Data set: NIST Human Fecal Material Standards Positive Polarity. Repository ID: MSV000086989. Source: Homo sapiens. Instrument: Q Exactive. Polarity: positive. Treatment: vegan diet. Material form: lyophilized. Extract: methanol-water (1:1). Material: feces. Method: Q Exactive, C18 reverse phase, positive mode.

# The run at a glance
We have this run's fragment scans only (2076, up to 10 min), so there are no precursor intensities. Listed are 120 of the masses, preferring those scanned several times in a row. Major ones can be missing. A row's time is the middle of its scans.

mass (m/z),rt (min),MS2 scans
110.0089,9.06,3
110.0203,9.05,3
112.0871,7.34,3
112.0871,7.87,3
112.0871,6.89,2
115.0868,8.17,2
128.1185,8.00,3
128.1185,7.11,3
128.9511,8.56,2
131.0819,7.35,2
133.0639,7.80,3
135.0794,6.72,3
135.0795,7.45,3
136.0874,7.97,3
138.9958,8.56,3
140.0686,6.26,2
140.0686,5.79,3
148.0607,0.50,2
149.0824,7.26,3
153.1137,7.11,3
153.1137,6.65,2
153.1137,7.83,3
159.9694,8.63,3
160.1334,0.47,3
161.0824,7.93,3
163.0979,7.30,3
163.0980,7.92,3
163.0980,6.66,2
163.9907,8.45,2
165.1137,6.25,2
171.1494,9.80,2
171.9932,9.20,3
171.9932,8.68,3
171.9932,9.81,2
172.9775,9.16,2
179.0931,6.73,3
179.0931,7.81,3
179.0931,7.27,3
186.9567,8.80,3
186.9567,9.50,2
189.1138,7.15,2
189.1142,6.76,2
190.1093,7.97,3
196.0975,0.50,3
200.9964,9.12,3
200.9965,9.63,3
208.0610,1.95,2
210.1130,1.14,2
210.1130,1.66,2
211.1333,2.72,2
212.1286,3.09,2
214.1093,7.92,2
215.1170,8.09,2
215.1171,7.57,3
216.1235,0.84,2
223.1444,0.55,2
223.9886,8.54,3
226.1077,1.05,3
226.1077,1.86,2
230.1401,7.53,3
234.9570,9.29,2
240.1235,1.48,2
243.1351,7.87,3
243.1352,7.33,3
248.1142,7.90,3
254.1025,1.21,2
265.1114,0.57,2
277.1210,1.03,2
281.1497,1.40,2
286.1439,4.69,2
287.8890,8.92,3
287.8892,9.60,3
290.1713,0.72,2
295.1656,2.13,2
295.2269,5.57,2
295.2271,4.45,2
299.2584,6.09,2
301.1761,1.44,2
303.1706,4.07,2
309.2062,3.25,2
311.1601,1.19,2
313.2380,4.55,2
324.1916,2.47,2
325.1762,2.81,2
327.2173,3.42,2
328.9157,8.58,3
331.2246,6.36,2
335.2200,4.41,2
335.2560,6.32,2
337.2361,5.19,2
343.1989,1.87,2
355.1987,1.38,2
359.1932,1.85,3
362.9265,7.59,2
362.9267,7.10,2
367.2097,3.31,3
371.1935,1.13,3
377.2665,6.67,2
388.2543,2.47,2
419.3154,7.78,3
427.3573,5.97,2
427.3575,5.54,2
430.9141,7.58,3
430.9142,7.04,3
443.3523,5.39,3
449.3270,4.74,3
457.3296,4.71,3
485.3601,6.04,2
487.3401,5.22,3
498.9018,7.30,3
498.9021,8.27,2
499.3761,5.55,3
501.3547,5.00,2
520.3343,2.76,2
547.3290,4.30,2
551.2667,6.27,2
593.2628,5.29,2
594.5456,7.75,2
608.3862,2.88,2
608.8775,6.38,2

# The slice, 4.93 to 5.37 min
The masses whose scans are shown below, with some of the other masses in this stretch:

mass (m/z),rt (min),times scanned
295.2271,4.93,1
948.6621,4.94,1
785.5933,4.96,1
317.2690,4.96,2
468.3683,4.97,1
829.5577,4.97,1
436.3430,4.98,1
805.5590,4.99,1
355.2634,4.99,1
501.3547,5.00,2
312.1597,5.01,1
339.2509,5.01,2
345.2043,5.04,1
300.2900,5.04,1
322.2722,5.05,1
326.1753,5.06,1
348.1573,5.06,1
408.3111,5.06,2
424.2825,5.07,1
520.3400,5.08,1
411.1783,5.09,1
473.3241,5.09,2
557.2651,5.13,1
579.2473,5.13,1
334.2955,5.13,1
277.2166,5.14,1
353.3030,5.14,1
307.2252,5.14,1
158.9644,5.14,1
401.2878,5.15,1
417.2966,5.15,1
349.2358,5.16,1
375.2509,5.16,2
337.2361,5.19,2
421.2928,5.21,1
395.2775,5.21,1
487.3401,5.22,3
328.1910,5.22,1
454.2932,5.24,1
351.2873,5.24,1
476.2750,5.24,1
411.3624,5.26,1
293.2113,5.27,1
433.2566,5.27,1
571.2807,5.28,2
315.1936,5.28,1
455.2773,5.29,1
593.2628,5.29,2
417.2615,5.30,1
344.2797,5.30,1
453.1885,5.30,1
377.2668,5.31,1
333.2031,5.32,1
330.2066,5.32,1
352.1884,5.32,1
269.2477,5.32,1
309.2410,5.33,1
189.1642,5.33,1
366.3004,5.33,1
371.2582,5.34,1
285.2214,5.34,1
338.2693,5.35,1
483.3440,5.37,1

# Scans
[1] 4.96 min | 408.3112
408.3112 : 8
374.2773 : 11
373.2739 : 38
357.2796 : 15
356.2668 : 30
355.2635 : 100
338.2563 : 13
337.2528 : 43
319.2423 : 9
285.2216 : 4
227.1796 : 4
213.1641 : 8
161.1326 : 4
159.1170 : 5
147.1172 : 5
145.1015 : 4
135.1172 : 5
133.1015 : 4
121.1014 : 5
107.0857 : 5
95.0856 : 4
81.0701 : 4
[M+NH4]+ of C24H38O4; a weak lead is 7alpha-hydroxy-3-oxo-5beta-cholan-24-oate, CC(CCC(=O)O)C1CCC2C3C(O)CC4CC(=O)CCC4(C)C3CCC12C or something close to it.
Peak formulas, by exact mass:
107.0857: C8H11+
121.1014: C9H13+
133.1015: C10H13+
135.1172: C10H15+
147.1172: C11H15+
159.1170: C12H15+
213.1641: C16H21+
319.2423: C24H31+
337.2528: C24H33O+
355.2635: C24H35O2+ (loss of 2 H2O + NH3)
373.2739: C24H37O3+ (loss of H2O + NH3)
408.3112: C24H42NO4+ precursor
Chance of each structure for C24H38O4 [M+NH4]+:
7alpha-hydroxy-3-oxo-5beta-cholan-24-oate, CC(CCC(=O)O)C1CCC2C3C(O)CC4CC(=O)CCC4(C)C3CCC12C 0.42
12alpha-hydroxy-3-oxo-5beta-cholan-24-oate, CC(CCC(=O)O)C1CCC2C3CCC4CC(=O)CCC4(C)C3CC(O)C12C 0.24
3beta-Hydroxy-11-oxo-5beta-cholan-24-oic Acid, CC(CCC(=O)O)C1CCC2C3CCC4CC(O)CCC4(C)C3C(=O)CC12C 0.06
CC(CCC(=O)O)C1CCC2C3CC(=O)C4CC(O)CCC4(C)C3CCC12C 0.05
something else 0.23

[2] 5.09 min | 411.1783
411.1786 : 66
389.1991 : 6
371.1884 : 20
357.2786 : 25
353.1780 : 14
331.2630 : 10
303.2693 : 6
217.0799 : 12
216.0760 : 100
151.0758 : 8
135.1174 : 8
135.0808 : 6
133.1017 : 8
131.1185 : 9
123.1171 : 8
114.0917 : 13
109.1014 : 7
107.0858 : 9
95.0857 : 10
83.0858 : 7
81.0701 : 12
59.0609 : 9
Likely formula C22H28O6 ([M+Na]+, ion C22H28NaO6+).
Peak formulas, by exact mass:
81.0701: C6H9+
83.0858: C6H11+
95.0857: C7H11+
107.0858: C8H11+
109.1014: C8H13+
123.1171: C9H15+
133.1017: C10H13+
135.0808: C9H11O+
135.1174: C10H15+
151.0758: C9H11O2+
216.0760: C11H13NaO3+•
411.1786: C22H28NaO6+ precursor
Chance of each structure for C22H28O6 [M+Na]+:
C=CCc1cc(OC)c(OC(C)C(O)c2ccc(OC)c(OC)c2)c(OC)c1 0.20
C=CCc1cc(OC)c(OC(C)C(OC)c2ccc(O)c(OC)c2)c(OC)c1 0.10
something else 0.70

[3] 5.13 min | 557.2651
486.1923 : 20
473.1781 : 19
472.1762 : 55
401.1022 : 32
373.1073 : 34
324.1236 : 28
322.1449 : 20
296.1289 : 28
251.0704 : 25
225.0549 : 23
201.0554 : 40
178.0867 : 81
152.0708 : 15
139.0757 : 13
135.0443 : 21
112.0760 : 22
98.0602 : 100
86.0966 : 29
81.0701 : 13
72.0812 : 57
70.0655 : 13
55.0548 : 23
Likely formula C33H36N2O6 ([M+H]+, ion C33H37N2O6+).
Peak formulas, by exact mass:
55.0548: C4H7+
70.0655: C4H8N+
72.0812: C4H10N+
81.0701: C6H9+
86.0966: C5H12N+
98.0602: C5H8NO+
112.0760: C6H10NO+
135.0443: C8H7O2+
139.0757: C8H11O2+
152.0708: C8H10NO2+
178.0867: C10H12NO2+
201.0554: C12H9O3+
225.0549: C14H9O3+
251.0704: C16H11O3+
296.1289: C18H18NO3+
322.1449: C20H20NO3+
324.1236: C19H18NO4+
373.1073: C23H17O5+
401.1022: C24H17O6+
472.1762: C28H26NO6+ (loss of C5H11N)
486.1923: C29H28NO6+ (loss of C4H9N)

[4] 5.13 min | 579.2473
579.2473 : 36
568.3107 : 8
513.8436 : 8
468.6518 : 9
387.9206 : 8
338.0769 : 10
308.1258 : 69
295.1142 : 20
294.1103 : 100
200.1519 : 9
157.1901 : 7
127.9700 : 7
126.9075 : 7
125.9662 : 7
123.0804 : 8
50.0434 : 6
Appears at about the same time as scan 3, and together they fit one molecule, C33H36N2O6, as [M+H]+ there and [M+Na]+ here. So this ion is probably C33H36N2NaO6+.
Peak formulas, by exact mass:
123.0804: C8H11O+
294.1103: C16H17NNaO3+
308.1258: C17H19NNaO3+
338.0769: C17H15NaO6+•
579.2473: C33H36N2NaO6+ precursor

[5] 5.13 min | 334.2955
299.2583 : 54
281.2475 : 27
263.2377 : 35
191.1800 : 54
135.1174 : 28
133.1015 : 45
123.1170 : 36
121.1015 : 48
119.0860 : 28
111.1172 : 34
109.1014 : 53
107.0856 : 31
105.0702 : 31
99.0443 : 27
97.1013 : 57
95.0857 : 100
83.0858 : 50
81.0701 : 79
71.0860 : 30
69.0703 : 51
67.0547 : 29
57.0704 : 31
[M+NH4]+ of C18H36O4; probably 9,10-Dihydroxystearic acid, CCCCCCCCC(O)C(O)CCCCCCCC(=O)O or a near isomer.
Peak formulas, by exact mass:
57.0704: C4H9+
67.0547: C5H7+
69.0703: C5H9+
71.0860: C5H11+
81.0701: C6H9+
83.0858: C6H11+
95.0857: C7H11+
97.1013: C7H13+
99.0443: C5H7O2+
105.0702: C8H9+
107.0856: C8H11+
109.1014: C8H13+
111.1172: C8H15+
119.0860: C9H11+
121.1015: C9H13+
123.1170: C9H15+
133.1015: C10H13+
135.1174: C10H15+
263.2377: C18H31O+
281.2475: C18H33O2+ (loss of 2 H2O + NH3)
299.2583: C18H35O3+ (loss of H2O + NH3)
Chance of each structure for C18H36O4 [M+NH4]+:
9,10-Dihydroxystearic acid, CCCCCCCCC(O)C(O)CCCCCCCC(=O)O 0.47
9,18-dihydroxyoctadecanoic acid, O=C(O)CCCCCCCC(O)CCCCCCCCCO 0.05
10,11-dihydroxy stearic acid, CCCCCCCC(O)C(O)CCCCCCCCC(=O)O 0.04
10,18-dihydroxyoctadecanoic acid, O=C(O)CCCCCCCCC(O)CCCCCCCCO 0.04
8,10-dihydroxyoctadecanoic acid, CCCCCCCCC(O)CC(O)CCCCCCC(=O)O 0.03
something else 0.37

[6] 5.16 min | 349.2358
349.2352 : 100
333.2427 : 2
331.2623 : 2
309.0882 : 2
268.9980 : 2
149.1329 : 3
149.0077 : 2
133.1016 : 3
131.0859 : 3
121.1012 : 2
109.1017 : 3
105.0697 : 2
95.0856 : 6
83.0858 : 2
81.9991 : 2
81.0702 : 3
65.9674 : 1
Ion formula probably C19H34NaO4+. Another ion of the same compound would help confirm this.
Peak formulas, by exact mass:
81.0702: C6H9+
83.0858: C6H11+
95.0856: C7H11+
105.0697: C8H9+
109.1017: C8H13+
121.1012: C9H13+
131.0859: C10H11+
133.1016: C10H13+
149.1329: C11H17+
349.2352: C19H34NaO4+ precursor

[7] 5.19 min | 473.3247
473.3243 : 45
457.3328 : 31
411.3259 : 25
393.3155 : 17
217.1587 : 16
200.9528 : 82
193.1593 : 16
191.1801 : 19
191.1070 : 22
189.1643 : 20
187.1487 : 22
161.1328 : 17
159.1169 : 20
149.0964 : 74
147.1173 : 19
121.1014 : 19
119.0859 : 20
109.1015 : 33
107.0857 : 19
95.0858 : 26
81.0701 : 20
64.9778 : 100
Likely formula C27H46O5 ([M+Na]+, ion C27H46NaO5+). Class: Steroids and steroid derivatives. Another ion of the same compound would help confirm this.
Peak formulas, by exact mass:
81.0701: C6H9+
95.0858: C7H11+
107.0857: C8H11+
109.1015: C8H13+
119.0859: C9H11+
121.1014: C9H13+
147.1173: C11H15+
149.0964: C10H13O+
159.1169: C12H15+
161.1328: C12H17+
187.1487: C14H19+
189.1643: C14H21+
191.1070: C12H15O2+
191.1801: C14H23+
193.1593: C13H21O+
217.1587: C15H21O+
473.3243: C27H46NaO5+ precursor

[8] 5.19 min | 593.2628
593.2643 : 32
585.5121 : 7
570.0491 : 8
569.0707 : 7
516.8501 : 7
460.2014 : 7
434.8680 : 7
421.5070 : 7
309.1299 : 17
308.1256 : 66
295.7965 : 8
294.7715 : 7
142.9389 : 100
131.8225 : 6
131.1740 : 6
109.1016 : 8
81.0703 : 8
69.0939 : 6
Ion formula C34H38N2NaO6+; adduct and structure open. A better scan would help confirm this.

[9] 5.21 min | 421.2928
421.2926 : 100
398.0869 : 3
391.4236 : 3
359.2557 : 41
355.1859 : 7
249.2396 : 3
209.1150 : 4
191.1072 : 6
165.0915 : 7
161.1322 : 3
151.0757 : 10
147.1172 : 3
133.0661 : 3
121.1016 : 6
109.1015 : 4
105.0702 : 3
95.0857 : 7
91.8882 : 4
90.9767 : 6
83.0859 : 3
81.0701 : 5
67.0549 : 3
Low-mass fragments fit 165.0915 C10H13O2+, 151.0757 C9H11O2+, 147.1172 C11H15+, 121.1016 C9H13+, 109.1015 C8H13+, 105.0702 C8H9+, 95.0857 C7H11+, 83.0859 C6H11+, 81.0701 C6H9+.

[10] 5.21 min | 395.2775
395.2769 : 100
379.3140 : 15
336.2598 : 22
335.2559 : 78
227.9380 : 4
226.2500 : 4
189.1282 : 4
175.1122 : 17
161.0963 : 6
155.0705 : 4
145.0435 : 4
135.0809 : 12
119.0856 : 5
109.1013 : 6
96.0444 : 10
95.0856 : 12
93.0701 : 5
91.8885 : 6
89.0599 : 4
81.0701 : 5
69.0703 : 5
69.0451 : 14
Likely formula C21H40O5 ([M+Na]+, ion C21H40NaO5+).
Peak formulas, by exact mass:
69.0703: C5H9+
81.0701: C6H9+
93.0701: C7H9+
95.0856: C7H11+
109.1013: C8H13+
119.0856: C9H11+
135.0809: C9H11O+
155.0705: C8H11O3+
161.0963: C11H13O+
175.1122: C12H15O+
189.1282: C13H17O+
335.2559: C19H36NaO3+ (loss of C2H4O2)
395.2769: C21H40NaO5+ precursor

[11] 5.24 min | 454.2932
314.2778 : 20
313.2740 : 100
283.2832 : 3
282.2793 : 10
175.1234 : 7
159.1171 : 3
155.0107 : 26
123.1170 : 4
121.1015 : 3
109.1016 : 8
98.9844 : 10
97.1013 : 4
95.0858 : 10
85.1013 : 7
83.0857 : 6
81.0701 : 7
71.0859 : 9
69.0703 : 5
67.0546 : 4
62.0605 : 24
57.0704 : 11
Level 3: LPE 16:0 | C21H44NO7P | [M+H]+. Branching and the place of the chain on the backbone are not determined.
Peak formulas, by exact mass:
57.0704: C4H9+
62.0605: C2H8NO+
69.0703: C5H9+
71.0859: C5H11+
81.0701: C6H9+
83.0857: C6H11+
85.1013: C6H13+
95.0858: C7H11+
97.1013: C7H13+
98.9844: H4O4P+
109.1016: C8H13+
155.0107: C3H8O5P+
282.2793: C18H36NO+
313.2740: C19H37O3+

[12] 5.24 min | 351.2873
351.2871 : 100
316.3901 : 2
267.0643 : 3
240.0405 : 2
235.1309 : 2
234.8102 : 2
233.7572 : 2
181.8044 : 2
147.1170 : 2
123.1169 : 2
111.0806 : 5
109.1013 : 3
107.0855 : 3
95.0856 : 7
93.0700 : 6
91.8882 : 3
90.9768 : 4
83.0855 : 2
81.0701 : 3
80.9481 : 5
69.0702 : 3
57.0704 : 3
Low-mass fragments fit 147.1170 C11H15+, 123.1169 C9H15+, 111.0806 C7H11O+, 109.1013 C8H13+, 107.0855 C8H11+, 95.0856 C7H11+, 93.0700 C7H9+, 83.0855 C6H11+, 81.0701 C6H9+, 69.0702 C5H9+, 57.0704 C4H9+.

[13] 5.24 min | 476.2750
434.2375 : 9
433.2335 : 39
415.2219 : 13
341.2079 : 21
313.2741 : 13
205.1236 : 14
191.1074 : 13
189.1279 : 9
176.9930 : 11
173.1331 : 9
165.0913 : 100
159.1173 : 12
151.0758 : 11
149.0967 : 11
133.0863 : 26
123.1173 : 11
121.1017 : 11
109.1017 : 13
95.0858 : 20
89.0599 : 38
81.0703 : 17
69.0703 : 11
Comes out with scan 11, and the two masses fit one molecule, C21H44NO7P, as [M+H]+ there and [M+Na]+ here. Likely the lipid LPE 16:0 (C21H44NO7P, [M+Na]+). Another ion of the same compound would help confirm this.
Peak formulas, by exact mass:
69.0703: C5H9+
81.0703: C6H9+
89.0599: C4H9O2+
95.0858: C7H11+
109.1017: C8H13+
121.1017: C9H13+
123.1173: C9H15+
133.0863: C6H13O3+
149.0967: C10H13O+
151.0758: C9H11O2+
159.1173: C12H15+
165.0913: C10H13O2+
173.1331: C13H17+
176.9930: C3H7NaO5P+
189.1279: C13H17O+
191.1074: C12H15O2+
205.1236: C13H17O2+
313.2741: C19H37O3+
415.2219: C19H37NaO6P+ (loss of C2H7NO)
433.2335: C19H39NaO7P+ (loss of C2H5N)

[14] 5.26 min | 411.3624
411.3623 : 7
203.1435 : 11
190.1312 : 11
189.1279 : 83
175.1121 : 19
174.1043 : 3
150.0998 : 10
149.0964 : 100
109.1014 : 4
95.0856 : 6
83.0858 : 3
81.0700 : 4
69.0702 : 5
[M+H]+ of C29H46O; a weak lead is CC(C)=CCCC(C)CCCC(C)=CCCC1(C)CCc2cc(C)c(C)c(C)c2O1 or something close to it.
Peak formulas, by exact mass:
69.0702: C5H9+
81.0700: C6H9+
95.0856: C7H11+
149.0964: C10H13O+
175.1121: C12H15O+
189.1279: C13H17O+
203.1435: C14H19O+
411.3623: C29H47O+ precursor
Chance of each structure:
CC(C)=CCCC(C)CCCC(C)=CCCC1(C)CCc2cc(C)c(C)c(C)c2O1 as [M+H]+ 0.09
CC(C)=CCCC(C)CCCC(C)CCCC1(C)CCc2c(C)c(O)c(C)c(C)c2O1 as [M+H-H2O]+ 0.06
CC(C)=CCCC(C)CCCC(C)=CCCC1(C)CCc2c(C)cc(C)c(C)c2O1 as [M+H]+ (in silico) 0.03
something else 0.82

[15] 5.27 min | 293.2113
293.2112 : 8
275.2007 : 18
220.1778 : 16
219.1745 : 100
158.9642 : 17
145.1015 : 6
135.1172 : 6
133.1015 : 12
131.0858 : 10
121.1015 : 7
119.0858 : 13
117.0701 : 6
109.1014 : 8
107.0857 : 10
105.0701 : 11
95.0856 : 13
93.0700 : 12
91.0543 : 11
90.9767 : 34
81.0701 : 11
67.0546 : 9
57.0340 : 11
Ion formula C18H29O3+; adduct and structure open.
Peak formulas, by exact mass:
57.0340: C3H5O+
67.0546: C5H7+
81.0701: C6H9+
91.0543: C7H7+
93.0700: C7H9+
95.0856: C7H11+
105.0701: C8H9+
107.0857: C8H11+
109.1014: C8H13+
117.0701: C9H9+
119.0858: C9H11+
121.1015: C9H13+
131.0858: C10H11+
133.1015: C10H13+
135.1172: C10H15+
145.1015: C11H13+
219.1745: C15H23O+ (loss of C3H6O2)
275.2007: C18H27O2+ (loss of H2O)
293.2112: C18H29O3+ precursor

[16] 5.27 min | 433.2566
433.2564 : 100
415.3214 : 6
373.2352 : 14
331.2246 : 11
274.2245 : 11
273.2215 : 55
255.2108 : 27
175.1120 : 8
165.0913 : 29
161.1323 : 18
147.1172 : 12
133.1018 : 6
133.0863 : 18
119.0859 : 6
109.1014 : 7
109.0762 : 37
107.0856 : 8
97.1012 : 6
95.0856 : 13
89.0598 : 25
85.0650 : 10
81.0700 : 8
Likely formula C23H38O6 ([M+Na]+, ion C23H38NaO6+).
Peak formulas, by exact mass:
81.0700: C6H9+
85.0650: C5H9O+
95.0856: C7H11+
97.1012: C7H13+
107.0856: C8H11+
109.1014: C8H13+
119.0859: C9H11+
133.1018: C10H13+
147.1172: C11H15+
161.1323: C12H17+
165.0913: C10H13O2+
175.1120: C12H15O+
255.2108: C19H27+
273.2215: C19H29O+
331.2246: C19H32NaO3+
373.2352: C21H34NaO4+ (loss of C2H4O2)
433.2564: C23H38NaO6+ precursor

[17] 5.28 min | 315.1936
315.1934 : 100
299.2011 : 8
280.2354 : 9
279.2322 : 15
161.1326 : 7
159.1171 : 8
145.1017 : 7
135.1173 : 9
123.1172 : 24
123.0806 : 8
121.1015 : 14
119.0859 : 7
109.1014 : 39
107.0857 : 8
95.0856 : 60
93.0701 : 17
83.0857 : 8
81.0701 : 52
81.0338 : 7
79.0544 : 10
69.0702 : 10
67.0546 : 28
Ion formula C18H28NaO3+; adduct and structure open. Another ion of the same compound would help confirm this.
Peak formulas, by exact mass:
67.0546: C5H7+
69.0702: C5H9+
79.0544: C6H7+
81.0338: C5H5O+
81.0701: C6H9+
83.0857: C6H11+
93.0701: C7H9+
95.0856: C7H11+
107.0857: C8H11+
109.1014: C8H13+
119.0859: C9H11+
121.1015: C9H13+
123.0806: C8H11O+
123.1172: C9H15+
135.1173: C10H15+
145.1017: C11H13+
159.1171: C12H15+
161.1326: C12H17+
315.1934: C18H28NaO3+ precursor

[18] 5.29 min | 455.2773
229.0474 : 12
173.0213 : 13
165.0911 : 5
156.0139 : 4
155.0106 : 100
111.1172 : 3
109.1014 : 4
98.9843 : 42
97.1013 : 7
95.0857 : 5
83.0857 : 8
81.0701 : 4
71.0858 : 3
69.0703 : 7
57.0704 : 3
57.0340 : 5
Tentatively the lipid LPG O-15:1 (C21H43O8P, [M+H]+).
Peak formulas, by exact mass:
57.0340: C3H5O+
69.0703: C5H9+
83.0857: C6H11+
95.0857: C7H11+
97.1013: C7H13+
98.9843: H4O4P+
155.0106: C3H8O5P+
165.0911: C10H13O2+
173.0213: C3H10O6P+
229.0474: C6H14O7P+

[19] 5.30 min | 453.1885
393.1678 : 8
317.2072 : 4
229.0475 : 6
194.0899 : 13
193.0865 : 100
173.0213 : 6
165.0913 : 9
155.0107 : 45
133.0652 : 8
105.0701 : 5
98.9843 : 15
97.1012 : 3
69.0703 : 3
Tentatively C=CCc1cc(OC)c(OC(C)C(OC(C)=O)c2ccc(OC)c(OC)c2)c(OC)c1 (C24H30O7, [M+Na]+).
Peak formulas, by exact mass:
105.0701: C8H9+
133.0652: C9H9O+
165.0913: C10H13O2+
173.0213: C8H6NaO3+
193.0865: C11H13O3+
229.0475: C11H10NaO4+
393.1678: C22H26NaO5+ (loss of C2H4O2)
Chance of each structure for C24H30O7 [M+Na]+:
C=CCc1cc(OC)c(OC(C)C(OC(C)=O)c2ccc(OC)c(OC)c2)c(OC)c1 0.52
C=CCc1ccc(OC)c(OC(C)C(OC(C)=O)c2ccc(OC)c(OC)c2)c1OC 0.07
something else 0.41

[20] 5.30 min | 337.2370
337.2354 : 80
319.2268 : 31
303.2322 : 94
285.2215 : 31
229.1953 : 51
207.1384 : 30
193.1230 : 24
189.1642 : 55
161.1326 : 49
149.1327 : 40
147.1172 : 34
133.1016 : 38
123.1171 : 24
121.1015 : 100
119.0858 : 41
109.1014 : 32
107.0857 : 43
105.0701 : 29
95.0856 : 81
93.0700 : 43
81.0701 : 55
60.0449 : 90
Neutral losses: H2O to 319.2268. Low-mass fragments fit 161.1326 C12H17+, 149.1327 C11H17+, 147.1172 C11H15+, 133.1016 C10H13+, 123.1171 C9H15+, 121.1015 C9H13+, 119.0858 C9H11+, 109.1014 C8H13+, 107.0857 C8H11+, 105.0701 C8H9+, 95.0856 C7H11+, 93.0700 C7H9+, 81.0701 C6H9+, 60.0449 C2H6NO+.

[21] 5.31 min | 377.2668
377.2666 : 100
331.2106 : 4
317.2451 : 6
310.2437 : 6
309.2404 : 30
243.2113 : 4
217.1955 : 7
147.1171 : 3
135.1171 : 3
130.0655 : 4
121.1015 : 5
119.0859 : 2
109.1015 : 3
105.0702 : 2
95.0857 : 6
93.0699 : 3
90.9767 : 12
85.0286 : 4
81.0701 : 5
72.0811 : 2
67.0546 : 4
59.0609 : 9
Ion formula C21H38NaO4+; adduct and structure open. Another ion of the same compound would help confirm this.
Peak formulas, by exact mass:
67.0546: C5H7+
81.0701: C6H9+
85.0286: C4H5O2+
93.0699: C7H9+
95.0857: C7H11+
105.0702: C8H9+
109.1015: C8H13+
119.0859: C9H11+
121.1015: C9H13+
135.1171: C10H15+
147.1171: C11H15+
217.1955: C16H25+
243.2113: C18H27+
309.2404: C17H34NaO3+ (loss of C4H4O)
317.2451: C19H34NaO2+ (loss of C2H4O2)
377.2666: C21H38NaO4+ precursor

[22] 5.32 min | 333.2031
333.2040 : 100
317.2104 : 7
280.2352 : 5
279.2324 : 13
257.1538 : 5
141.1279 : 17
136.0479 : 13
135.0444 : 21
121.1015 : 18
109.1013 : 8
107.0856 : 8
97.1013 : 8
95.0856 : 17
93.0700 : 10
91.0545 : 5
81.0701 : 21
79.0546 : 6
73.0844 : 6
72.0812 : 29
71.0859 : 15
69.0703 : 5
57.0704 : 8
Low-mass fragments fit 141.1279 C9H17O+, 121.1015 C9H13+, 109.1013 C8H13+, 107.0856 C8H11+, 97.1013 C7H13+, 95.0856 C7H11+, 93.0700 C7H9+, 91.0545 C7H7+, 81.0701 C6H9+, 79.0546 C6H7+, 72.0812 C4H10N+, 71.0859 C5H11+, 69.0703 C5H9+, 57.0704 C4H9+. Possible markers: 91.0545 (benzyl or tropylium).

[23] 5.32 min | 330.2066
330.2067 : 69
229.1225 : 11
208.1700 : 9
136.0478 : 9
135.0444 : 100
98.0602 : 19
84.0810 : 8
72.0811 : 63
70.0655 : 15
Tentatively Piperamide-C9:1, O=C(CCCCCCC=Cc1ccc2c(c1)OCO2)N1CCCC1 (C20H27NO3, [M+H]+). Class: Benzodioxoles.
Peak formulas, by exact mass:
70.0655: C4H8N+
72.0811: C4H10N+
84.0810: C5H10N+
98.0602: C5H8NO+
135.0444: C8H7O2+
208.1700: C13H22NO+
229.1225: C15H17O2+
330.2067: C20H28NO3+ precursor
Chance of each structure for C20H27NO3 [M+H]+:
Piperamide-C9:1, O=C(CCCCCCC=Cc1ccc2c(c1)OCO2)N1CCCC1 0.67
something else 0.33

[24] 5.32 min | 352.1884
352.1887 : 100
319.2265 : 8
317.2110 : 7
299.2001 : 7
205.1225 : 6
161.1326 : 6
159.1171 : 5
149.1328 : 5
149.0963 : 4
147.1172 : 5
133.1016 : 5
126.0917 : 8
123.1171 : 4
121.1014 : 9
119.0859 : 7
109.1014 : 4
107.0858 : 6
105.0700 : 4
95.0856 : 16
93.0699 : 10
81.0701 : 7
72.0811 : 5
Elutes with scan 23, and the two masses fit one molecule, C20H27NO3, as [M+H]+ there and [M+Na]+ here. Tentatively Piperamide-C9:1, O=C(CCCCCCC=Cc1ccc2c(c1)OCO2)N1CCCC1 (C20H27NO3, [M+Na]+). Another ion of the same compound would help confirm this.
Peak formulas, by exact mass:
72.0811: C4H10N+
81.0701: C6H9+
93.0699: C7H9+
95.0856: C7H11+
105.0700: C8H9+
107.0858: C8H11+
109.1014: C8H13+
119.0859: C9H11+
121.1014: C9H13+
123.1171: C9H15+
126.0917: C7H12NO+
133.1016: C10H13+
147.1172: C11H15+
149.0963: C10H13O+
149.1328: C11H17+
159.1171: C12H15+
161.1326: C12H17+
205.1225: C13H17O2+
352.1887: C20H27NNaO3+ precursor

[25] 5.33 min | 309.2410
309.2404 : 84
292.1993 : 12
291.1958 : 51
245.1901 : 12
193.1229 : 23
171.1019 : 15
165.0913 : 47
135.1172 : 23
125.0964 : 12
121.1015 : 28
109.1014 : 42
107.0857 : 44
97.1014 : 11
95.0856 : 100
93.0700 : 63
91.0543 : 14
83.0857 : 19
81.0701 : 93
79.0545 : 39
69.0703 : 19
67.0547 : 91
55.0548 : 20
Low-mass fragments fit 171.1019 C9H15O3+, 165.0913 C10H13O2+, 135.1172 C10H15+, 125.0964 C8H13O+, 121.1015 C9H13+, 109.1014 C8H13+, 107.0857 C8H11+, 97.1014 C7H13+, 95.0856 C7H11+, 93.0700 C7H9+, 91.0543 C7H7+, 83.0857 C6H11+, 81.0701 C6H9+, 79.0545 C6H7+, 69.0703 C5H9+, 67.0547 C5H7+, 55.0548 C4H7+.

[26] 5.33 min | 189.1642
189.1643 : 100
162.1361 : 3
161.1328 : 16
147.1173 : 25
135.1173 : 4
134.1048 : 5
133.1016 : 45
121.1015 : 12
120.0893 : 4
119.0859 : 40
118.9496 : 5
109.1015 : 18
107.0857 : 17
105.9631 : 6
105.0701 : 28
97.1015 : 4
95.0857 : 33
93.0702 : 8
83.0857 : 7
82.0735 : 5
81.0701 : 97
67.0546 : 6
Ion formula C14H21+; adduct and structure open.
Peak formulas, by exact mass:
67.0546: C5H7+
81.0701: C6H9+
83.0857: C6H11+
93.0702: C7H9+ (loss of C7H12)
95.0857: C7H11+ (loss of C7H10)
97.1015: C7H13+ (loss of C7H8)
105.0701: C8H9+ (loss of C6H12)
107.0857: C8H11+ (loss of C6H10)
109.1015: C8H13+ (loss of C6H8)
119.0859: C9H11+ (loss of C5H10)
121.1015: C9H13+ (loss of C5H8)
133.1016: C10H13+ (loss of C4H8)
147.1173: C11H15+ (loss of C3H6)
161.1328: C12H17+ (loss of C2H4)
189.1643: C14H21+ precursor

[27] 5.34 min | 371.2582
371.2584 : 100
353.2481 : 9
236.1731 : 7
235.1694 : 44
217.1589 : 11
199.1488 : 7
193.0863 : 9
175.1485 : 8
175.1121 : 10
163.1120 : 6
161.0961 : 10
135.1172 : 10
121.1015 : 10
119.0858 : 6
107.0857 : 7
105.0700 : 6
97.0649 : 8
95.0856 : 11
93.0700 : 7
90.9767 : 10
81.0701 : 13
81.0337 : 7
Likely 3-oxochola-4,6-dien-24-oate, CC(CCC(=O)O)C1CCC2C3C=CC4=CC(=O)CCC4(C)C3CCC12C (C24H34O3, [M+H]+). Class: Steroids and steroid derivatives.
Peak formulas, by exact mass:
81.0337: C5H5O+
81.0701: C6H9+
93.0700: C7H9+
95.0856: C7H11+
97.0649: C6H9O+
105.0700: C8H9+
107.0857: C8H11+
119.0858: C9H11+
121.1015: C9H13+
135.1172: C10H15+
161.0961: C11H13O+
163.1120: C11H15O+
175.1121: C12H15O+
175.1485: C13H19+
193.0863: C11H13O3+
199.1488: C15H19+
217.1589: C15H21O+
235.1694: C15H23O2+
353.2481: C24H33O2+ (loss of H2O)
371.2584: C24H35O3+ precursor
Chance of each structure for C24H34O3 [M+H]+:
3-oxochola-4,6-dien-24-oate, CC(CCC(=O)O)C1CCC2C3C=CC4=CC(=O)CCC4(C)C3CCC12C 0.85
something else 0.15

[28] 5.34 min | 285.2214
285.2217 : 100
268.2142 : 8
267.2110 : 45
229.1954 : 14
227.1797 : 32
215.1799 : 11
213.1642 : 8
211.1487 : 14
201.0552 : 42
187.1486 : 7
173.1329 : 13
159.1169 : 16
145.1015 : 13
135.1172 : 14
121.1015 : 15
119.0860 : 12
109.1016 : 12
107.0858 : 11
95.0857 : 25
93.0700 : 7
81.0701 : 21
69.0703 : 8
Ion formula C20H29O+; adduct and structure open.
Peak formulas, by exact mass:
69.0703: C5H9+
81.0701: C6H9+
93.0700: C7H9+
95.0857: C7H11+
107.0858: C8H11+
109.1016: C8H13+
119.0860: C9H11+
121.1015: C9H13+
135.1172: C10H15+
145.1015: C11H13+
159.1169: C12H15+
173.1329: C13H17+
187.1486: C14H19+ (loss of C6H10O)
211.1487: C16H19+ (loss of C4H10O)
213.1642: C16H21+ (loss of C4H8O)
215.1799: C16H23+ (loss of C4H6O)
227.1797: C17H23+ (loss of C3H6O)
229.1954: C17H25+ (loss of C3H4O)
267.2110: C20H27+ (loss of H2O)
285.2217: C20H29O+ precursor

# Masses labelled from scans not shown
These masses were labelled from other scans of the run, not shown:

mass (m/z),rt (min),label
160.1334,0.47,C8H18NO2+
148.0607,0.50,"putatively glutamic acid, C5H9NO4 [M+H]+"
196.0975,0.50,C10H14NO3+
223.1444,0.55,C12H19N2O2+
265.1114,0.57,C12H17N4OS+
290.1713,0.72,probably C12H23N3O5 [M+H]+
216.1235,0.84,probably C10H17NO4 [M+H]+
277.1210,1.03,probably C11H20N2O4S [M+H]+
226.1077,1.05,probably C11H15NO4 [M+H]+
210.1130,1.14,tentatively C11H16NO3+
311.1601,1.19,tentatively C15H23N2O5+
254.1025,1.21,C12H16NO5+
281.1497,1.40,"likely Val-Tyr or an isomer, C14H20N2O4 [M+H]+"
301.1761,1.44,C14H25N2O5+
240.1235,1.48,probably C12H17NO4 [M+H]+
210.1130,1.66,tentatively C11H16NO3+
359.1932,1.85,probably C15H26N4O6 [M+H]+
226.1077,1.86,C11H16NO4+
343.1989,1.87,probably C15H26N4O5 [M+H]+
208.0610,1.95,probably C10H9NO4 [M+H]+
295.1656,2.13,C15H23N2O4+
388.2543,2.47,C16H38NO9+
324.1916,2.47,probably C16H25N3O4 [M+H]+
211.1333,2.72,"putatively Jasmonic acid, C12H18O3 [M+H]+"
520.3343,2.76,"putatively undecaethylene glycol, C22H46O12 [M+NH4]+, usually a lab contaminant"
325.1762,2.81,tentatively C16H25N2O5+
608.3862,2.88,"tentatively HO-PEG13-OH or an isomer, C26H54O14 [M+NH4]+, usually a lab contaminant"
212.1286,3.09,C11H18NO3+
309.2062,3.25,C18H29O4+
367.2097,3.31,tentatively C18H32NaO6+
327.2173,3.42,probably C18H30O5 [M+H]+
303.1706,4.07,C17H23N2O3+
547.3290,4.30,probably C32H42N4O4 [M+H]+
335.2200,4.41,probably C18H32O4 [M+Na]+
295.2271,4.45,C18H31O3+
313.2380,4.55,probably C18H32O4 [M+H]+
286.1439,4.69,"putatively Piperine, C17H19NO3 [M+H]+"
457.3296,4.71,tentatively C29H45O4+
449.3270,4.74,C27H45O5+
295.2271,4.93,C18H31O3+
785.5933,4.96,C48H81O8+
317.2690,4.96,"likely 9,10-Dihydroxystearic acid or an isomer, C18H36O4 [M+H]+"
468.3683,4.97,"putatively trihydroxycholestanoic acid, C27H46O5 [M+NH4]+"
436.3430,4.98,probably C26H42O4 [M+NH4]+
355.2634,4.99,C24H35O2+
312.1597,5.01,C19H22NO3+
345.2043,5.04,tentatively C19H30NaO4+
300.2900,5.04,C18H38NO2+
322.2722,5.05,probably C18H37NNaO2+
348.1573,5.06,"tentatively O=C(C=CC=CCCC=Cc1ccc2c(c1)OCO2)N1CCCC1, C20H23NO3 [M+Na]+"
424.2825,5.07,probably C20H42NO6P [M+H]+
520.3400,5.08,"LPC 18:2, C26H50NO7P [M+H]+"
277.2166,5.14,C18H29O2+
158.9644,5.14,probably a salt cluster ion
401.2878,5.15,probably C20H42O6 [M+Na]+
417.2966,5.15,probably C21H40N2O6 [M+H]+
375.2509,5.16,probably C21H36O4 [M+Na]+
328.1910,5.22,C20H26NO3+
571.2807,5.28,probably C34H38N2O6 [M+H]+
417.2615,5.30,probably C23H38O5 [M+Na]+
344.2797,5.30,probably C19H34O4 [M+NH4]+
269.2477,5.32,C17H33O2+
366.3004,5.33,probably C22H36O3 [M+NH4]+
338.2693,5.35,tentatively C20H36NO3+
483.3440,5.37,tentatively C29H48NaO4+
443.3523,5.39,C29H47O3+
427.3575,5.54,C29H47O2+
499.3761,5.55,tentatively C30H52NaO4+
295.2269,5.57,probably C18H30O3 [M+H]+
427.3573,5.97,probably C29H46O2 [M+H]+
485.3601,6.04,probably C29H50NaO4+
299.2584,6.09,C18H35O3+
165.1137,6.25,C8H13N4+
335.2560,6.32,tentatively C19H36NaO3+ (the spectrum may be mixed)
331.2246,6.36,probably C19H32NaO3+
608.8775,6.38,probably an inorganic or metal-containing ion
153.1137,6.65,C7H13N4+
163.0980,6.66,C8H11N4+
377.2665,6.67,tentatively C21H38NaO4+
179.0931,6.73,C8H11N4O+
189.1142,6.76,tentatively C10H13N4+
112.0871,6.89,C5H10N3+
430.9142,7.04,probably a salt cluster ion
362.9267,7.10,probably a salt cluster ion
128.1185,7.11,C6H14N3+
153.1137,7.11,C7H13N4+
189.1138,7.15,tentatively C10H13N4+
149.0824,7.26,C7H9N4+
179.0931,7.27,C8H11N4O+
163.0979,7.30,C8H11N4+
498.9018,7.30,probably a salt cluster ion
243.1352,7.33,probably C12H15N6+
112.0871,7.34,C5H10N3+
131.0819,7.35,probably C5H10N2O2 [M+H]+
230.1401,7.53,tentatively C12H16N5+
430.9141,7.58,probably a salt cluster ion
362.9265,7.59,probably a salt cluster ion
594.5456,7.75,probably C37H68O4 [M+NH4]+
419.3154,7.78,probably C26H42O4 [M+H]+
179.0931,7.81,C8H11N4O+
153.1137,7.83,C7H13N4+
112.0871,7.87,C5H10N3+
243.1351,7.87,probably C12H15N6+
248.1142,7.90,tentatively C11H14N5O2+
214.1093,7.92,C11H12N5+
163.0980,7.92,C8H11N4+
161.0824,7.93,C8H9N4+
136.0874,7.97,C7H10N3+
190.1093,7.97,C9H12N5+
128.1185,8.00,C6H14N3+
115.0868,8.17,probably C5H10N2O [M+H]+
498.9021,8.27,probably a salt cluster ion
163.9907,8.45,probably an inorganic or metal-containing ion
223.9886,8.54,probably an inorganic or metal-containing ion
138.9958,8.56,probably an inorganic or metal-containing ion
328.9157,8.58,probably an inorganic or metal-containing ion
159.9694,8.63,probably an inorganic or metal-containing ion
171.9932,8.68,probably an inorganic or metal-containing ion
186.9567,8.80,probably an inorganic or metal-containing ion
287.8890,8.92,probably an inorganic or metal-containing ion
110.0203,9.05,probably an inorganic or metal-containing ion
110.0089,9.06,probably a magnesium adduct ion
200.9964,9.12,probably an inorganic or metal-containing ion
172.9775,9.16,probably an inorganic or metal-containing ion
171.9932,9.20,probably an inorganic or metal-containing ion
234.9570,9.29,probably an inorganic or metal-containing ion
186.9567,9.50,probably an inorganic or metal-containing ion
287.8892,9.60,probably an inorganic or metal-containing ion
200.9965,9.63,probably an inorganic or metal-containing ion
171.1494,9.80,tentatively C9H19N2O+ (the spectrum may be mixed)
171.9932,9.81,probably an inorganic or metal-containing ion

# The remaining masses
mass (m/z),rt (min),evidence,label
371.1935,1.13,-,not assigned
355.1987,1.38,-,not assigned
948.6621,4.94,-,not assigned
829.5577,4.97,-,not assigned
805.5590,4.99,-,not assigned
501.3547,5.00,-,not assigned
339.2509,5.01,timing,"probably [M+Na]+ of the molecule that gives 317.2690 (likely 9,10-Dihydroxystearic acid or an isomer)"
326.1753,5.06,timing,probably [M+H]+ of the molecule that gives 348.1573 (tentatively O=C(C=CC=CCCC=Cc1ccc2c(c1)OCO2)N1CCCC1)
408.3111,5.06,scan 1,"tentatively 7alpha-hydroxy-3-oxo-5beta-cholan-24-oate or an isomer, C24H38O4 [M+NH4]+"
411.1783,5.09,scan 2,probably C22H28O6 [M+Na]+
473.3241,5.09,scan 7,probably C27H46O5 [M+Na]+
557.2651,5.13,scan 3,probably C33H36N2O6 [M+H]+
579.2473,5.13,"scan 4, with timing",probably [M+Na]+ of the molecule that gives 557.2651 (C33H36N2O6)
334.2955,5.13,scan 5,"likely 9,10-Dihydroxystearic acid or an isomer, C18H36O4 [M+NH4]+"
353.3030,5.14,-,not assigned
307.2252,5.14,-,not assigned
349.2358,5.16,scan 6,tentatively C19H34NaO4+
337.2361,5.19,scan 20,not assigned
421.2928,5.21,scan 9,not assigned
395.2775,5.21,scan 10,probably C21H40O5 [M+Na]+
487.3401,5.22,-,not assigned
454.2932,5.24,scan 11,"LPE 16:0, C21H44NO7P [M+H]+"
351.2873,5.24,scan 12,not assigned
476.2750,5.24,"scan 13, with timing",probably [M+Na]+ of the molecule that gives 454.2932 (LPE 16:0)
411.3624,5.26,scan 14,"tentatively CC(C)=CCCC(C)CCCC(C)=CCCC1(C)CCc2cc(C)c(C)c(C)c2O1 or an isomer, C29H46O [M+H]+"
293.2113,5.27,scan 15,C18H29O3+
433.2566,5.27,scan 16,probably C23H38O6 [M+Na]+
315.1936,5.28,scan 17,probably C18H28NaO3+
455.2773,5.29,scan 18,"tentatively LPG O-15:1, C21H43O8P [M+H]+"
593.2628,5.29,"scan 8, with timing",probably [M+Na]+ of the molecule that gives 571.2807 (C34H38N2O6)
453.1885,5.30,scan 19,"tentatively C=CCc1cc(OC)c(OC(C)C(OC(C)=O)c2ccc(OC)c(OC)c2)c(OC)c1, C24H30O7 [M+Na]+"
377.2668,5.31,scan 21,probably C21H38NaO4+
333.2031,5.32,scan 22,not assigned
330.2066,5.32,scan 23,"tentatively Piperamide-C9:1, C20H27NO3 [M+H]+"
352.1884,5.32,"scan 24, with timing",probably [M+Na]+ of the molecule that gives 330.2066 (tentatively Piperamide-C9:1)
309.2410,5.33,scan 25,not assigned
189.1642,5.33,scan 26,C14H21+
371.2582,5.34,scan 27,"likely 3-oxochola-4,6-dien-24-oate, C24H34O3 [M+H]+"
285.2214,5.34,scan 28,C20H29O+
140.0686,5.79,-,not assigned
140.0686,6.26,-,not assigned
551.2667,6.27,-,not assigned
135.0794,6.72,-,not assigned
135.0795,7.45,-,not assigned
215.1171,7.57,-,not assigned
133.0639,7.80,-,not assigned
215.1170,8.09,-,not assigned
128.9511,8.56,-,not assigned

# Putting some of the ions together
- At 4.96 min, 2 masses probably come from one molecule, likely 9,10-Dihydroxystearic acid or an isomer (C18H36O4): 317.2690 [M+H]+ and 339.2509 [M+Na]+.
- At 5.06 min, 2 masses probably come from one molecule, tentatively O=C(C=CC=CCCC=Cc1ccc2c(c1)OCO2)N1CCCC1 (C20H23NO3): 348.1573 [M+Na]+ and 326.1753 [M+H]+.
- At 5.13 min, 2 masses probably come from one molecule, C33H36N2O6: 557.2651 [M+H]+ and 579.2473 [M+Na]+.
- At 5.24 min, 2 masses probably come from one molecule, LPE 16:0 (C21H44NO7P): 454.2932 [M+H]+ and 476.2750 [M+Na]+.
- At 5.28 min, 2 masses probably come from one molecule, C34H38N2O6: 571.2807 [M+H]+ and 593.2628 [M+Na]+.
- At 5.32 min, 2 masses probably come from one molecule, tentatively Piperamide-C9:1 (C20H27NO3): 330.2066 [M+H]+ and 352.1884 [M+Na]+.